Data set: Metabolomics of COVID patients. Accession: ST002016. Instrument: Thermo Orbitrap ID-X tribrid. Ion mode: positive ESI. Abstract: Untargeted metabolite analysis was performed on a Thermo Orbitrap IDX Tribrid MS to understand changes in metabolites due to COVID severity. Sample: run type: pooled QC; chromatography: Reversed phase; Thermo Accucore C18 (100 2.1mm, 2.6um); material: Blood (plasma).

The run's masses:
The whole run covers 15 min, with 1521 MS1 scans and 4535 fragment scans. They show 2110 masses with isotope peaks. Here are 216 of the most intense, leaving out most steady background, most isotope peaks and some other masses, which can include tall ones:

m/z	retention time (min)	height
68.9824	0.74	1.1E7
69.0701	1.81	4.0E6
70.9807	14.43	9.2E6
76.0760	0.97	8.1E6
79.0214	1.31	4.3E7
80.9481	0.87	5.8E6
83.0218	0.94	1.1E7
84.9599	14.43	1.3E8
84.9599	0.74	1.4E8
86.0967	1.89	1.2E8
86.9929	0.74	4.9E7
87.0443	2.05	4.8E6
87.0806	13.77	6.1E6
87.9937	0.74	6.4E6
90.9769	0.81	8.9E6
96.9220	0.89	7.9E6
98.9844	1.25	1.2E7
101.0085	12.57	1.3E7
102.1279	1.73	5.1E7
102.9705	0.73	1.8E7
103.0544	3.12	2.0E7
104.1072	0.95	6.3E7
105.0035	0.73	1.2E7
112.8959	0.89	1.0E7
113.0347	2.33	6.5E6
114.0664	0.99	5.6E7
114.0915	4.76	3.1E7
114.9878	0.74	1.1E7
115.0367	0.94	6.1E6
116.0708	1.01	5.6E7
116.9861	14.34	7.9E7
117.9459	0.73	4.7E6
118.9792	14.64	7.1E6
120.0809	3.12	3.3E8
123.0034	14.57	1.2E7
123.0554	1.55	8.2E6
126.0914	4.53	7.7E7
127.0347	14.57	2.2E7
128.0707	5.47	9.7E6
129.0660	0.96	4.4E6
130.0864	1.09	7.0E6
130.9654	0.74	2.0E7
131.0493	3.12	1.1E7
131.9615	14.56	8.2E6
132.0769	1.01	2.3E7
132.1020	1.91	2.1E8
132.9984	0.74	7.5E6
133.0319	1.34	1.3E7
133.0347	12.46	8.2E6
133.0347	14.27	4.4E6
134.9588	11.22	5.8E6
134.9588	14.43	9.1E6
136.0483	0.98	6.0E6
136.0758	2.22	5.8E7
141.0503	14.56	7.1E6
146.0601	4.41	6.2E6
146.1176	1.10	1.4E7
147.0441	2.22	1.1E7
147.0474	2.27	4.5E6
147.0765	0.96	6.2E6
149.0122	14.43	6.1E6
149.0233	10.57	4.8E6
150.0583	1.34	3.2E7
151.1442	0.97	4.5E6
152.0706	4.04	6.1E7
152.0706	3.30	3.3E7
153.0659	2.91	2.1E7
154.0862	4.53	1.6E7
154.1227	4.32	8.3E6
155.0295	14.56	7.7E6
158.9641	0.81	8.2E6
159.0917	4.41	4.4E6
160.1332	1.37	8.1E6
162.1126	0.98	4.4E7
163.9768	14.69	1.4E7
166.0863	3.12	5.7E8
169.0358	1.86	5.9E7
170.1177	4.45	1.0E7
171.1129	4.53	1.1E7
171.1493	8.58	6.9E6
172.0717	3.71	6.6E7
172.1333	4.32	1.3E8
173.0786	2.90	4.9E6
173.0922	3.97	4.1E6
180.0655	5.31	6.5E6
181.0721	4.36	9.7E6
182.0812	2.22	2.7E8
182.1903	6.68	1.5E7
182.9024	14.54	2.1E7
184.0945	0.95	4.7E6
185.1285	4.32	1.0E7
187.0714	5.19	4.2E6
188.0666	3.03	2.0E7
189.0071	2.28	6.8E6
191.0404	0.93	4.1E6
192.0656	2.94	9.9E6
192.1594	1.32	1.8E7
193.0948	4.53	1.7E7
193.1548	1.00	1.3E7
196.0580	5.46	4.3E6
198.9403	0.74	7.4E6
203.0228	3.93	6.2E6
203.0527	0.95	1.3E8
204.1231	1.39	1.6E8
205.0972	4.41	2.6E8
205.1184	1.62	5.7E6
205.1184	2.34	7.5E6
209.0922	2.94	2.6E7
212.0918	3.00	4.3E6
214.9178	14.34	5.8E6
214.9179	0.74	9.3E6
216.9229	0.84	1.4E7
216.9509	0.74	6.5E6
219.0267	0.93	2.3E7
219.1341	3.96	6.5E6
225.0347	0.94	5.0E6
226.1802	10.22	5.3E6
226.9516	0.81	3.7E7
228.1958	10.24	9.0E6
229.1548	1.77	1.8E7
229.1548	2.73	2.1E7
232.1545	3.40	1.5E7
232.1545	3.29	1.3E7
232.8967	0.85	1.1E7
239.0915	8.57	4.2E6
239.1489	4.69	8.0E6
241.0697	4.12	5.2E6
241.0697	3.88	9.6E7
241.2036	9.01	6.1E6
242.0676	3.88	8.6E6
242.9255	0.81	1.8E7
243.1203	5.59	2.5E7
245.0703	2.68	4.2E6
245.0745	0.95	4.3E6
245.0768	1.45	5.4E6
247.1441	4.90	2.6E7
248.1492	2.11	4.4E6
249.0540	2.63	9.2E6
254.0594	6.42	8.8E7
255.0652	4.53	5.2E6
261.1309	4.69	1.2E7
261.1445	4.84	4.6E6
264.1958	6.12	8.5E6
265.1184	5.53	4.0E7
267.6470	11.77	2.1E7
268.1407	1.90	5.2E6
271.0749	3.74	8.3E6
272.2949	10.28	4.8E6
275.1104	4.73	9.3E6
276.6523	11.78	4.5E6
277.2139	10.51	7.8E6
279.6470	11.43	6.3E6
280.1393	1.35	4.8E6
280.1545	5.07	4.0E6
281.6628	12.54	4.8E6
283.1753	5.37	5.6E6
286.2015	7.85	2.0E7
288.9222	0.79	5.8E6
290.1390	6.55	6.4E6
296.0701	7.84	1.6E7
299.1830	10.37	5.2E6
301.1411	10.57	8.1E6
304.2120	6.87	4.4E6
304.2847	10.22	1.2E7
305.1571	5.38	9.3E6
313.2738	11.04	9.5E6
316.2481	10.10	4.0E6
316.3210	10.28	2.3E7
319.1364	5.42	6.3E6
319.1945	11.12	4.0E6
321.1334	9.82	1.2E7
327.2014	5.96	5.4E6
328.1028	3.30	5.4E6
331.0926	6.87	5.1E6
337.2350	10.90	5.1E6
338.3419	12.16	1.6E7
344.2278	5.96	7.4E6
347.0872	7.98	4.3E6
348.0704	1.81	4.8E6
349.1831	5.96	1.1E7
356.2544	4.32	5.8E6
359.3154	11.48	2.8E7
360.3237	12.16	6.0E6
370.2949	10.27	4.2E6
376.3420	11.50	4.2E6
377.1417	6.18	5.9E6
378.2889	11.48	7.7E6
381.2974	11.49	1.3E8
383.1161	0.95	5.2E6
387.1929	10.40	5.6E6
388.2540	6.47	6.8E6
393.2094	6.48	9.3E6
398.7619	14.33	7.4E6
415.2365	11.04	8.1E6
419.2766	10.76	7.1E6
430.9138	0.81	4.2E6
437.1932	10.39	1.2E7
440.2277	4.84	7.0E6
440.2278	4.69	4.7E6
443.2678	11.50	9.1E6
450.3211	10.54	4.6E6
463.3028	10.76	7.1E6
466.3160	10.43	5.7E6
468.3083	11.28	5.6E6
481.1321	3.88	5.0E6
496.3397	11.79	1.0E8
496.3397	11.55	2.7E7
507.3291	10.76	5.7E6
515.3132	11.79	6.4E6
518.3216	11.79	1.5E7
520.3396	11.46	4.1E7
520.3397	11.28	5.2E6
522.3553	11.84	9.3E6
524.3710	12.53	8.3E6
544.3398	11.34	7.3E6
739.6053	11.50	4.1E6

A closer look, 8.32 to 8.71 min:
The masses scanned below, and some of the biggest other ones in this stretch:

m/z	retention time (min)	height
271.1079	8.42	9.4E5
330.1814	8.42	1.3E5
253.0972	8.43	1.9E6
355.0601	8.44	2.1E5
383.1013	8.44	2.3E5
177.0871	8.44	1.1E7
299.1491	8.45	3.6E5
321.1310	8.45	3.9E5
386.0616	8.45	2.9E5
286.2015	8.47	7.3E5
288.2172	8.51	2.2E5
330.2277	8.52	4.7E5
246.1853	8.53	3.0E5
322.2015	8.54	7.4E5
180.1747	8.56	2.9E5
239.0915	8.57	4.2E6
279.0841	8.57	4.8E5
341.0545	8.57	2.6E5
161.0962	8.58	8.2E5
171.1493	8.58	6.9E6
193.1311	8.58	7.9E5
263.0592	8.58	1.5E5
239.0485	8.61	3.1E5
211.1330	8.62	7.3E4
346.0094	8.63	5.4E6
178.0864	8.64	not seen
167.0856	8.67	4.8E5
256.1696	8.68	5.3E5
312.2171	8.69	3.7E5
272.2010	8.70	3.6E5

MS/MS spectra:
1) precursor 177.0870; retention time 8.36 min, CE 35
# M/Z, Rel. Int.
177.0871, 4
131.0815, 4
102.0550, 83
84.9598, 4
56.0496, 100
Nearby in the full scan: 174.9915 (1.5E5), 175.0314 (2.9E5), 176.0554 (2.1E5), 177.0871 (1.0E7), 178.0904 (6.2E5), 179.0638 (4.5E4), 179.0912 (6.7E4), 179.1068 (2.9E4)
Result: C6H13N2O4+; most likely C6H12N2O4 as [M+H]+. No structure assigned.
Fragment ions:
  177.0871 precursor
  102.0550 C4H8NO2+ loss of C2H5NO2
  56.0496 C3H6N+ loss of C3H7NO4
Structure candidates for C6H12N2O4 [M+H]+, most likely first:
  0.41 Ethylenediaminediacetic acid, O=C(O)CNCCNCC(=O)O
  0.11 2-[2-aminoethyl(carboxymethyl)amino]acetic acid, NCCN(CC(=O)O)CC(=O)O
  0.48 none of these

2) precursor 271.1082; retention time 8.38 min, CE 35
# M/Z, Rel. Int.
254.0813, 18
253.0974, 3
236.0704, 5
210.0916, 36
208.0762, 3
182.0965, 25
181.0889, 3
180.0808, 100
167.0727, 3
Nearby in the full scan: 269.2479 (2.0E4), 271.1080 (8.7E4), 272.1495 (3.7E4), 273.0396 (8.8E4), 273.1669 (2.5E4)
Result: 10,11-Dihydro-10,11-dihydroxycarbamazepine, C15H14N2O3, [M+H]+, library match (level 2). SMILES NC(=O)N1c2ccccc2C(O)C(O)c2ccccc21.
Fragment ions:
  254.0813 C15H12NO3+ loss of NH3
  253.0974 C15H13N2O2+ loss of H2O
  236.0704 C15H10NO2+ loss of H2O + NH3
  210.0916 C14H12NO+ loss of CH3NO2
  208.0762 C14H10NO+ loss of CH5NO2
  182.0965 C13H12N+ loss of C2H3NO3
  180.0808 C13H10N+ loss of C2H5NO3

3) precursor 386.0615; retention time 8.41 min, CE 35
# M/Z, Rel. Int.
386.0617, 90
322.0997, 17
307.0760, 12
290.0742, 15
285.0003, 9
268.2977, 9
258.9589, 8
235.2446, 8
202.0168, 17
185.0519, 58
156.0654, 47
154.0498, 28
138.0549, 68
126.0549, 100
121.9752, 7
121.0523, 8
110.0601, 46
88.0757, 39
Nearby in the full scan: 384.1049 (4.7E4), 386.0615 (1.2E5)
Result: C15H14F2N3O5S+; most likely C15H13F2N3O5S as [M+H]+. No structure assigned.
Fragment ions:
  386.0617 precursor
  322.0997 C15H14F2N3O3+ loss of O2S
  307.0760 C14H11F2N3O3+•
  290.0742 C14H10F2N3O2+ loss of CH4O3S
  202.0168 C7H8NO4S+ loss of C8H6F2N2O
  138.0549 C7H8NO2+
  126.0549 C6H8NO2+
  110.0601 C6H8NO+
  88.0757 C4H10NO+
Structure candidates for C15H13F2N3O5S [M+H]+, most likely first:
  0.18 COc1c(CS(=O)(=O)c2nc3ccc(OC(F)F)cc3[nH]2)[nH]ccc1=O (in silico)
  0.82 none of these

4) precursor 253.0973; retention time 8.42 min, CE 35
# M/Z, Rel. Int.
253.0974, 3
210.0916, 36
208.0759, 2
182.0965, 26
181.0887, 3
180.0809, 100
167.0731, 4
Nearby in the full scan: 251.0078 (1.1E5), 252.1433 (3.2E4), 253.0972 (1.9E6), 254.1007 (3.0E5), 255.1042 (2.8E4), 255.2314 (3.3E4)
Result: Elutes with scan 2, and the two masses fit one molecule, C15H14N2O3, as [M+H]+ there and [M+H-H2O]+ here. Going by this scan only: [M+H]+ of C15H12N2O2; best candidate, uncertain: Oxcarbazepine, NC(=O)N1c2ccccc2CC(=O)c2ccccc21. Likely class: Benzazepines.
Fragment ions:
  253.0974 precursor
  210.0916 C14H12NO+ loss of HNCO
  182.0965 C13H12N+ loss of C2HNO2
  180.0809 C13H10N+ loss of C2H3NO2
Structure candidates for C15H12N2O2 [M+H]+, most likely first:
  0.61 Oxcarbazepine, NC(=O)N1c2ccccc2CC(=O)c2ccccc21
  0.19 Carbamazepine-10,11-epoxide, NC(=O)N1c2ccccc2C2OC2c2ccccc21
  0.20 none of these

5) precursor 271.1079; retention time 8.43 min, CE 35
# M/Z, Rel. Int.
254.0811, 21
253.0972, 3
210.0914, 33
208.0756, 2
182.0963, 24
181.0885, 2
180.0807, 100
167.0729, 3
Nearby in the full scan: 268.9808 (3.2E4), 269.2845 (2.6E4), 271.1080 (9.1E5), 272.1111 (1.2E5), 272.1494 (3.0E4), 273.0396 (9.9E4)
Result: 10,11-Dihydro-10,11-dihydroxycarbamazepine, C15H14N2O3, [M+H]+, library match (level 2). SMILES NC(=O)N1c2ccccc2C(O)C(O)c2ccccc21.
Fragment ions:
  254.0811 C15H12NO3+ loss of NH3
  253.0972 C15H13N2O2+ loss of H2O
  210.0914 C14H12NO+ loss of CH3NO2
  208.0756 C14H10NO+ loss of CH5NO2
  182.0963 C13H12N+ loss of C2H3NO3
  180.0807 C13H10N+ loss of C2H5NO3

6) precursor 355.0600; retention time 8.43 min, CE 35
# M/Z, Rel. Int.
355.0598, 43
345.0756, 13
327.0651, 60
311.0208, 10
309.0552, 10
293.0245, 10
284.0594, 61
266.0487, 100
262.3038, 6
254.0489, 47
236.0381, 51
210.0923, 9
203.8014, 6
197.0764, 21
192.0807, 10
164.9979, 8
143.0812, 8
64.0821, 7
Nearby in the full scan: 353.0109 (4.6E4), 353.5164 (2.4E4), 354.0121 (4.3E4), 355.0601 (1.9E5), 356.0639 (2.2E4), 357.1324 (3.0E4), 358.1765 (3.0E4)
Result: Neutral losses: CO to 327.0651. By mass alone: 143.0812 C6H11N2O2+. No confident formula. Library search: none.

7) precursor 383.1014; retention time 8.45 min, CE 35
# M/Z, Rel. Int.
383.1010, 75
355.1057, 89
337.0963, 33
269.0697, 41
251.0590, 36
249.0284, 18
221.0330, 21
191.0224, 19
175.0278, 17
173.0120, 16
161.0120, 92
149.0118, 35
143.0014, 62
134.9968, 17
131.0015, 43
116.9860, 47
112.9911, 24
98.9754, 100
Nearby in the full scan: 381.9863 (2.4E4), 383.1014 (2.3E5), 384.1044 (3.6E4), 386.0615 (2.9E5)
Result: Probably not a sample metabolite as such: calcium adduct ion, CaC16H23O8+.

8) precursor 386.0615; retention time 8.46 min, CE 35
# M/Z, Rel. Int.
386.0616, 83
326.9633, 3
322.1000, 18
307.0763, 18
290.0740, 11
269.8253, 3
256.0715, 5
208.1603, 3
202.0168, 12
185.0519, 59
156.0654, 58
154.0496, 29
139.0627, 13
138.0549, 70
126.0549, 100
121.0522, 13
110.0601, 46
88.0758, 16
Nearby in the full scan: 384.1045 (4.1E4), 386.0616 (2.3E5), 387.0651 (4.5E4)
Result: C15H14F2N3O5S+; most likely C15H13F2N3O5S as [M+H]+. No structure assigned.
Fragment ions:
  386.0616 precursor
  322.1000 C15H14F2N3O3+ loss of O2S
  307.0763 C14H11F2N3O3+•
  290.0740 C14H10F2N3O2+ loss of CH4O3S
  202.0168 C7H8NO4S+ loss of C8H6F2N2O
  139.0627 C7H9NO2+•
  138.0549 C7H8NO2+
  126.0549 C6H8NO2+
  121.0522 C7H7NO+•
  110.0601 C6H8NO+
  88.0758 C4H10NO+
Structure candidates for C15H13F2N3O5S [M+H]+, most likely first:
  0.18 COc1c(CS(=O)(=O)c2nc3ccc(OC(F)F)cc3[nH]2)[nH]ccc1=O (in silico)
  0.82 none of these

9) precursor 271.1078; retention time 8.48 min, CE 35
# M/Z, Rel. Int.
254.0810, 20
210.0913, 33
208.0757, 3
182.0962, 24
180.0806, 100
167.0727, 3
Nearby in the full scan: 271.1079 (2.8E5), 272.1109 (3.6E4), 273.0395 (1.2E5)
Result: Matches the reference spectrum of 10,11-Dihydro-10,11-dihydroxycarbamazepine. Formula C15H14N2O3, ion [M+H]+, structure NC(=O)N1c2ccccc2C(O)C(O)c2ccccc21.
Fragment ions:
  254.0810 C15H12NO3+ loss of NH3
  210.0913 C14H12NO+ loss of CH3NO2
  208.0757 C14H10NO+ loss of CH5NO2
  182.0962 C13H12N+ loss of C2H3NO3
  180.0806 C13H10N+ loss of C2H5NO3

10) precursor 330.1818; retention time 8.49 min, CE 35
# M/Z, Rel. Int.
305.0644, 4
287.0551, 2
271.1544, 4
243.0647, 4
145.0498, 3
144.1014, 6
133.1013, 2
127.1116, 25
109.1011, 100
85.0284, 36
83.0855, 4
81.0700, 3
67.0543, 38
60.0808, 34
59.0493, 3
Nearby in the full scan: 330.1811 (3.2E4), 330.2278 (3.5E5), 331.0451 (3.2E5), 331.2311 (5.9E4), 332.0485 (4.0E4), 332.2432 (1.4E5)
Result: By mass alone: 127.1116 C8H15O+, 109.1011 C8H13+, 85.0284 C4H5O2+, 67.0543 C5H7+, 60.0808 C3H10N+. Candidate ion formulas, none certain: C18H24N3O3+ 0.46. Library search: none. The spectrum may be mixed.

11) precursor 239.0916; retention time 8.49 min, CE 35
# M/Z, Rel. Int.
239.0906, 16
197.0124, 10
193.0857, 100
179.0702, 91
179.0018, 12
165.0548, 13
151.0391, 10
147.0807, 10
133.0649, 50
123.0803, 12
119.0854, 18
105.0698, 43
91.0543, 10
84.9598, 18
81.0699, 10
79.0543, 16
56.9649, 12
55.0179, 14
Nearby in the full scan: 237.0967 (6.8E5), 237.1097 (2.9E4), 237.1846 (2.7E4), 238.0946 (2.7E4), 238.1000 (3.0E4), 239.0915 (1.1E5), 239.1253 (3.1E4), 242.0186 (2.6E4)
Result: The ion is C12H15O5+.
Fragment ions:
  239.0906 precursor
  193.0857 C11H13O3+ loss of CH2O2
  179.0702 C10H11O3+ loss of C2H4O2
  165.0548 C9H9O3+ loss of C3H6O2
  151.0391 C8H7O3+ loss of C4H8O2
  147.0807 C10H11O+ loss of C2H4O4
  133.0649 C9H9O+ loss of C3H6O4
  123.0803 C8H11O+ loss of C4H4O4
  119.0854 C9H11+ loss of C3H4O5
  105.0698 C8H9+ loss of C4H6O5
  91.0543 C7H7+ loss of C5H8O5
  81.0699 C6H9+ loss of C6H6O5
  79.0543 C6H7+ loss of C6H8O5
  55.0179 C3H3O+ loss of C9H12O4
Structure candidates for C12H14O5 [M+H]+, most likely first:
  0.14 3-carboxy-4-methyl-5-propylene-2-furanpropanoic acid, CC=Cc1oc(CCC(=O)O)c(C(=O)O)c1C
  0.08 CC1OC(=O)CCC12CC1CC2C(=O)OC1=O
  0.08 3,4-dimethyl-5-carboxyethyl-2-furanacrylic acid, Cc1c(C=CC(=O)O)oc(CCC(=O)O)c1C
  0.05 2-[5-(2-methylcyclopropyl)furan-2-yl]butanedioic acid, CC1CC1c1ccc(C(CC(=O)O)C(=O)O)o1
  0.65 none of these

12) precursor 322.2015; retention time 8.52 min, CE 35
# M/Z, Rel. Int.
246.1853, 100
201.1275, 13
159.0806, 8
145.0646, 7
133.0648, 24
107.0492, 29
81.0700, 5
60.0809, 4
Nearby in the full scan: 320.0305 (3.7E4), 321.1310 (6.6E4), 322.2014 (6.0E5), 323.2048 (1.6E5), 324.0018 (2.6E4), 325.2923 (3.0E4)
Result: The ion is C18H28NO4+.
Fragment ions:
  246.1853 C16H24NO+ loss of C2H4O3
  201.1275 C14H17O+ loss of C4H11NO3
  159.0806 C11H11O+ loss of C7H17NO3
  145.0646 C10H9O+ loss of C8H19NO3
  133.0648 C9H9O+ loss of C9H19NO3
  107.0492 C7H7O+
  81.0700 C6H9+

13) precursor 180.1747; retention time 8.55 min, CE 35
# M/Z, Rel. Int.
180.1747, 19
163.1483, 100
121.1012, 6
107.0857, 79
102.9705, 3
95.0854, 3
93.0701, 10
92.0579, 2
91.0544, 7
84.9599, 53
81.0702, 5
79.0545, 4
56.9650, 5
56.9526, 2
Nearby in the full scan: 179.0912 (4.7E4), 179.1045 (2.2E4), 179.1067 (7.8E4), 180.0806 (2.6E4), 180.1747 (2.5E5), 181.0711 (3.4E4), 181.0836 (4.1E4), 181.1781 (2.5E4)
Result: The ion is C12H22N+.
Fragment ions:
  180.1747 precursor
  163.1483 C12H19+ loss of NH3
  121.1012 C9H13+ loss of C3H9N
  107.0857 C8H11+ loss of C4H11N
  93.0701 C7H9+ loss of C5H13N
  91.0544 C7H7+
  81.0702 C6H9+ loss of C6H13N

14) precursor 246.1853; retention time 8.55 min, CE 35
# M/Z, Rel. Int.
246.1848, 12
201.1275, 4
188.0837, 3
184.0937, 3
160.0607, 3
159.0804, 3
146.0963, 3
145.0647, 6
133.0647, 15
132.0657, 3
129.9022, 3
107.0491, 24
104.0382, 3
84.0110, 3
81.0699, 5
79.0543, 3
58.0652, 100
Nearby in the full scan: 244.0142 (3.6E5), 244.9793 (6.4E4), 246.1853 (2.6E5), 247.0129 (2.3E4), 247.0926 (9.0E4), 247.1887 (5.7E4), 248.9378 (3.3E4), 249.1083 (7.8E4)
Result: Appears at about the same time as scan 12, which has this ion among its fragments, so it may be a piece broken off in the ion source. From this scan alone: The ion is C16H24NO+.
Fragment ions:
  246.1848 precursor
  145.0647 C10H9O+ loss of C6H15N
  133.0647 C9H9O+ loss of C7H15N
  107.0491 C7H7O+ loss of C9H17N
  81.0699 C6H9+ loss of C10H15NO
  58.0652 C3H8N+ loss of C13H16O

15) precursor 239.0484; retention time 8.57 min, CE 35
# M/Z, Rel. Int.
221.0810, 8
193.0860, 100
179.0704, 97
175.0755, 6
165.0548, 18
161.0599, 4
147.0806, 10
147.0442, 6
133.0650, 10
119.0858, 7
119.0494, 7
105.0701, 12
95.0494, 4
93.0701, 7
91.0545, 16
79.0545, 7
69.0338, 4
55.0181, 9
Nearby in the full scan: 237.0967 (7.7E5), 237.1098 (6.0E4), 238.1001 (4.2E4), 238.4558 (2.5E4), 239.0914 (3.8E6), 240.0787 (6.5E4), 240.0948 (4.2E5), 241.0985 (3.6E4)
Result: By mass alone: 119.0858 C9H11+, 105.0701 C8H9+, 93.0701 C7H9+, 91.0545 C7H7+, 79.0545 C6H7+, 55.0181 C3H3O+. No confident formula. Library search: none. The spectrum may be mixed.

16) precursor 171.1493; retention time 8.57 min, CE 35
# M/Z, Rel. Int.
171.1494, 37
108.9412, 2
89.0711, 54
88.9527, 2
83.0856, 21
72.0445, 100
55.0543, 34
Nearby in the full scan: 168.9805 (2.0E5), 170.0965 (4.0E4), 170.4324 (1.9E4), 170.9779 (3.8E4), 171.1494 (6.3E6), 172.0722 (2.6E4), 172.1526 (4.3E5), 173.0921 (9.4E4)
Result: The ion is C9H19N2O+.
Fragment ions:
  171.1494 precursor
  89.0711 C3H9N2O+ loss of C6H10
  83.0856 C6H11+ loss of C3H8N2O
  72.0445 C3H6NO+ loss of C6H13N
  55.0543 C4H7+ loss of C5H12N2O

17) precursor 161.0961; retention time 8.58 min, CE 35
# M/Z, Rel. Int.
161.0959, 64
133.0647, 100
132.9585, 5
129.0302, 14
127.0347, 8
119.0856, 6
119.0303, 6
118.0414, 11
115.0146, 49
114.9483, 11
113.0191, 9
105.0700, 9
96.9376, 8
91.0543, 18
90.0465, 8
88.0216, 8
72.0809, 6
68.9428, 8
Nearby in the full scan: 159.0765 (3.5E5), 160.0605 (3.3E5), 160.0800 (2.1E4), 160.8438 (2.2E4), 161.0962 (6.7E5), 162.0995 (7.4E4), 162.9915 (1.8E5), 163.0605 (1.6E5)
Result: Ion formula probably C11H13O+.
Fragment ions:
  161.0959 precursor
  133.0647 C9H9O+ loss of C2H4
  119.0856 C9H11+ loss of C2H2O
  118.0414 C8H6O+•
  105.0700 C8H9+ loss of C3H4O
  91.0543 C7H7+ loss of C4H6O

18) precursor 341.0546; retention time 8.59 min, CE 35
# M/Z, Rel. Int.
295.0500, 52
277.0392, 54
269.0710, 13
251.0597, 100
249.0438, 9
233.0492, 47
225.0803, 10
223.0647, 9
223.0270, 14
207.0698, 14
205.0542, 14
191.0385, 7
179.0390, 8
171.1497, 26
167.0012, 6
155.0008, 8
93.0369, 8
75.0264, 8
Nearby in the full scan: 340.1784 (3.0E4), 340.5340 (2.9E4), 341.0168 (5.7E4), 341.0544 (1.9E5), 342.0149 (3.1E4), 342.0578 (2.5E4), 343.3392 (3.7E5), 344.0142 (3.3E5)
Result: Neutral losses: CH2O2 to 295.0500, CH2O2 + H2O to 277.0392. Candidate ion formulas, none certain: C12H13N4O6S+ 0.14. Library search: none.

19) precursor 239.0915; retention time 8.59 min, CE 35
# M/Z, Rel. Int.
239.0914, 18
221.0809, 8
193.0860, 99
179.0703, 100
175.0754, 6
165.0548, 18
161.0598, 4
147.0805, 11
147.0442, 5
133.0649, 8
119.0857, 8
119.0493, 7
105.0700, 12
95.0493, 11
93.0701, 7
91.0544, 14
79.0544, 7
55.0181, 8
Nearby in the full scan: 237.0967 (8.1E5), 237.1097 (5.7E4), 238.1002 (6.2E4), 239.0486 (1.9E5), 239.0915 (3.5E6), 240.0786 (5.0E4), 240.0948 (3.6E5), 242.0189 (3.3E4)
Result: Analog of 7,8-dihydroxy-3,5,7-trimethyl-8H-isochromen-6-one (CC1=CC2=C(C)C(=O)C(C)(O)C(O)C2=CO1); mass difference +15.9949, +O. (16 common, 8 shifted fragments) Likely C12H14O5, observed as [M+H]+. The formula is firmer than the structure.
Fragment ions:
  239.0914 precursor
  221.0809 C12H13O4+ loss of H2O
  193.0860 C11H13O3+ loss of CH2O2
  179.0703 C10H11O3+ loss of C2H4O2
  175.0754 C11H11O2+ loss of CH2O2 + H2O
  161.0598 C10H9O2+ loss of C2H6O3
  147.0805 C10H11O+ loss of C2H4O4
  147.0442 C9H7O2+ loss of C3H8O3
  133.0649 C9H9O+ loss of C3H6O4
  119.0857 C9H11+ loss of C3H4O5
  119.0493 C8H7O+ loss of C4H8O4
  105.0700 C8H9+ loss of C4H6O5
  95.0493 C6H7O+ loss of C6H8O4
  93.0701 C7H9+ loss of C5H6O5
  91.0544 C7H7+ loss of C5H8O5
  79.0544 C6H7+ loss of C6H8O5
  55.0181 C3H3O+ loss of C9H12O4

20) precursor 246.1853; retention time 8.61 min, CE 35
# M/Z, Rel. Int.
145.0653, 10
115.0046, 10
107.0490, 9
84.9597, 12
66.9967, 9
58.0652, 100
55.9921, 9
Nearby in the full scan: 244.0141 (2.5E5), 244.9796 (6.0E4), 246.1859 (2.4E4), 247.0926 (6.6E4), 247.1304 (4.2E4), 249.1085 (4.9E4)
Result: Appears at about the same time as scan 12, which has this ion among its fragments, so it may be a piece formed before the scan. Going by this scan only: Tentatively Desvenlafaxine, CN(C)CC(c1ccc(O)cc1)C1(O)CCCCC1 or a related isomer (C16H25NO2, [M+H-H2O]+).
Fragment ions:
  145.0653 C10H9O+ loss of C6H15N
  107.0490 C7H7O+ loss of C9H17N
  58.0652 C3H8N+ loss of C13H16O
Structure candidates, most likely first:
  0.38 Desvenlafaxine, CN(C)CC(c1ccc(O)cc1)C1(O)CCCCC1 as [M+H-H2O]+
  0.07 4-[1-(cyclohexen-1-yl)-2-(dimethylamino)ethyl]phenol, CN(C)CC(C1=CCCCC1)c1ccc(O)cc1 as [M+H]+
  0.55 none of these

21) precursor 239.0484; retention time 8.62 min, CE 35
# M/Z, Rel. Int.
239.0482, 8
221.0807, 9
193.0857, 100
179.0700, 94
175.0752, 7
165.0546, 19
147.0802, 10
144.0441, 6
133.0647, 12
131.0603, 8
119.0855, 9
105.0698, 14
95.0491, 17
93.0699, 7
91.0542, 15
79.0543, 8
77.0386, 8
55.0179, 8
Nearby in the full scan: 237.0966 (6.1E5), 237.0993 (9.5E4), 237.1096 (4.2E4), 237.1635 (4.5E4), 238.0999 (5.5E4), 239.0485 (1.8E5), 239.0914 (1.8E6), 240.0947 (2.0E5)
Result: By mass alone: 147.0802 C10H11O+, 144.0441 C9H6NO+, 131.0603 C8H7N2+, 119.0855 C9H11+, 105.0698 C8H9+, 95.0491 C6H7O+, 93.0699 C7H9+, 91.0542 C7H7+, 79.0543 C6H7+, 77.0386 C6H5+, 55.0179 C3H3O+. No confident formula. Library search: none. The spectrum may be mixed.

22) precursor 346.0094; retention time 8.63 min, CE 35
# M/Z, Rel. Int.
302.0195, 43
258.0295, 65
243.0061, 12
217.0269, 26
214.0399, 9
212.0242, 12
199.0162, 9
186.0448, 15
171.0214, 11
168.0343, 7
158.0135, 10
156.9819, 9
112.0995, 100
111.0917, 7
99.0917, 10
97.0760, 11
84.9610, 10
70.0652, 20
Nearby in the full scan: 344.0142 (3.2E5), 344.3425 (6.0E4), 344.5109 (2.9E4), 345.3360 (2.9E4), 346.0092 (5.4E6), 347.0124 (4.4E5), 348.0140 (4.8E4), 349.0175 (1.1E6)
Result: Neutral losses: CO2 to 302.0195. By mass alone: 111.0917 C6H11N2+, 99.0917 C5H11N2+, 97.0760 C5H9N2+, 70.0652 C4H8N+. No confident formula. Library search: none.

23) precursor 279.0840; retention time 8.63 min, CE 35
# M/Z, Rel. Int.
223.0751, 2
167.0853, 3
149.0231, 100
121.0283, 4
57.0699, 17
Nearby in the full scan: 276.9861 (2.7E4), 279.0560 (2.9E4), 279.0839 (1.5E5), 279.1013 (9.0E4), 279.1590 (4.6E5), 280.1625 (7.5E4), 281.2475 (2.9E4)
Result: By mass alone: 57.0699 C4H9+. Candidate ion formulas, none certain: C12H16NaO6+ 0.31; C10H19N2O3S2+ 0.15; C9H20KO7+ 0.14. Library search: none. The spectrum may be mixed.

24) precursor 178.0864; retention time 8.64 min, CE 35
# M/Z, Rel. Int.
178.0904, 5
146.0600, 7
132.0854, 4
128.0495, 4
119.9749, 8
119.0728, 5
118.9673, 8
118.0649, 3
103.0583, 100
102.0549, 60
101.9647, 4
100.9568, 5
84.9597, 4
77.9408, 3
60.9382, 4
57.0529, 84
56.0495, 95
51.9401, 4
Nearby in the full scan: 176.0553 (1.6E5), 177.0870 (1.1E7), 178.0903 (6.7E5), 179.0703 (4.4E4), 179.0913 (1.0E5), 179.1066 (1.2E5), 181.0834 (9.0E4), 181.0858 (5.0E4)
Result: By mass alone: 56.0495 C3H6N+. No confident formula. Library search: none. The spectrum may be mixed.

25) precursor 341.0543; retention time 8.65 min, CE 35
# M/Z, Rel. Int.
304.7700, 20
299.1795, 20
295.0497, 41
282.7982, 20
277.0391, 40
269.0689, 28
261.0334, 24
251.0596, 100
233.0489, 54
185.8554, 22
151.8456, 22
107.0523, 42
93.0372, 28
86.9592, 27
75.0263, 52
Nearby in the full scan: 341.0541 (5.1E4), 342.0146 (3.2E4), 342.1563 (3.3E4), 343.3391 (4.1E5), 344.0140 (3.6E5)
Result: Neutral losses: CH2O2 to 295.0497, CH2O2 + H2O to 277.0391. No confident formula. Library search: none.

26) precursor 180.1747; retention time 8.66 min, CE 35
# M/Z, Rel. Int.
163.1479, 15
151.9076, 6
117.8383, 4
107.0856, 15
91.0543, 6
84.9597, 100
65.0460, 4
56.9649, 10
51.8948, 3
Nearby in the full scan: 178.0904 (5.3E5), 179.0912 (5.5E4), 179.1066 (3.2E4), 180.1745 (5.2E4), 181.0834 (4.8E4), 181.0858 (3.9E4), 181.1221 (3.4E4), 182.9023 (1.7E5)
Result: The ion is C12H22N+. Some main peaks are unassigned, so the spectrum may be mixed.

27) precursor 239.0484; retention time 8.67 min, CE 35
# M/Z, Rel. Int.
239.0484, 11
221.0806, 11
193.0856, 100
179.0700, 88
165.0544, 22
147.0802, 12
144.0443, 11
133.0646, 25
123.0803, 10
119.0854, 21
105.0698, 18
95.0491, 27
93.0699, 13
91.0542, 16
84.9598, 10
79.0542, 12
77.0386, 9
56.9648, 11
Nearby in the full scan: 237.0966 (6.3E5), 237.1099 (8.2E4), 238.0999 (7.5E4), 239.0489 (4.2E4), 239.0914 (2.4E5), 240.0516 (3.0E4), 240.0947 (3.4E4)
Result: By mass alone: 147.0802 C10H11O+, 123.0803 C8H11O+, 119.0854 C9H11+, 105.0698 C8H9+, 95.0491 C6H7O+, 93.0699 C7H9+, 91.0542 C7H7+, 79.0542 C6H7+, 77.0386 C6H5+. No confident formula. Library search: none. The spectrum may be mixed.

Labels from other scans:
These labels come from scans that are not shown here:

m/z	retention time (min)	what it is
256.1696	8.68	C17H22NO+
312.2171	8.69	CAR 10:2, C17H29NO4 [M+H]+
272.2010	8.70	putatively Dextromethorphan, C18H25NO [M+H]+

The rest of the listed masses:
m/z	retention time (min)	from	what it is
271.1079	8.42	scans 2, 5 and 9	putatively 10,11-Dihydro-10,11-dihydroxycarbamazepine, C15H14N2O3 [M+H]+
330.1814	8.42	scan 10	unlabelled
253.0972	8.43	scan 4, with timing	tentatively Oxcarbazepine, C15H12N2O2 [M+H]+, though it may just be [M+H-H2O]+ of the molecule that gives 271.1079 (putatively 10,11-Dihydro-10,11-dihydroxycarbamazepine)
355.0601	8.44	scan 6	unlabelled
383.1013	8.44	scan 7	probably a calcium adduct ion
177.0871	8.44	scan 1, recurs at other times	probably C6H12N2O4 [M+H]+ (perhaps background, or a peak's tail)
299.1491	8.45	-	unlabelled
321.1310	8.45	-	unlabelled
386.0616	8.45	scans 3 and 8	probably C15H13F2N3O5S [M+H]+
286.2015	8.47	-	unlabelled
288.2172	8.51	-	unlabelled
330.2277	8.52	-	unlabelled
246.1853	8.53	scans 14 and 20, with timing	tentatively Desvenlafaxine or an isomer, C16H25NO2 [M+H-H2O]+, though it may just be an in-source fragment of the molecule that gives 322.2015 (C18H28NO4+)
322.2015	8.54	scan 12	C18H28NO4+
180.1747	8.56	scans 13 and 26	C12H22N+
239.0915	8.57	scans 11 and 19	probably C12H14O5 [M+H]+
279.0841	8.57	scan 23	unlabelled
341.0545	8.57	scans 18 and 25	unlabelled
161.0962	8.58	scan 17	tentatively C11H13O+
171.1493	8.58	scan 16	C9H19N2O+
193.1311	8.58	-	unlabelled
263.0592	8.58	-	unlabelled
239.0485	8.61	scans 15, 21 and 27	unlabelled
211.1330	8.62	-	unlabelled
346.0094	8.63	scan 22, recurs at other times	unlabelled (perhaps background, or a peak's tail)
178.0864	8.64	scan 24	unlabelled
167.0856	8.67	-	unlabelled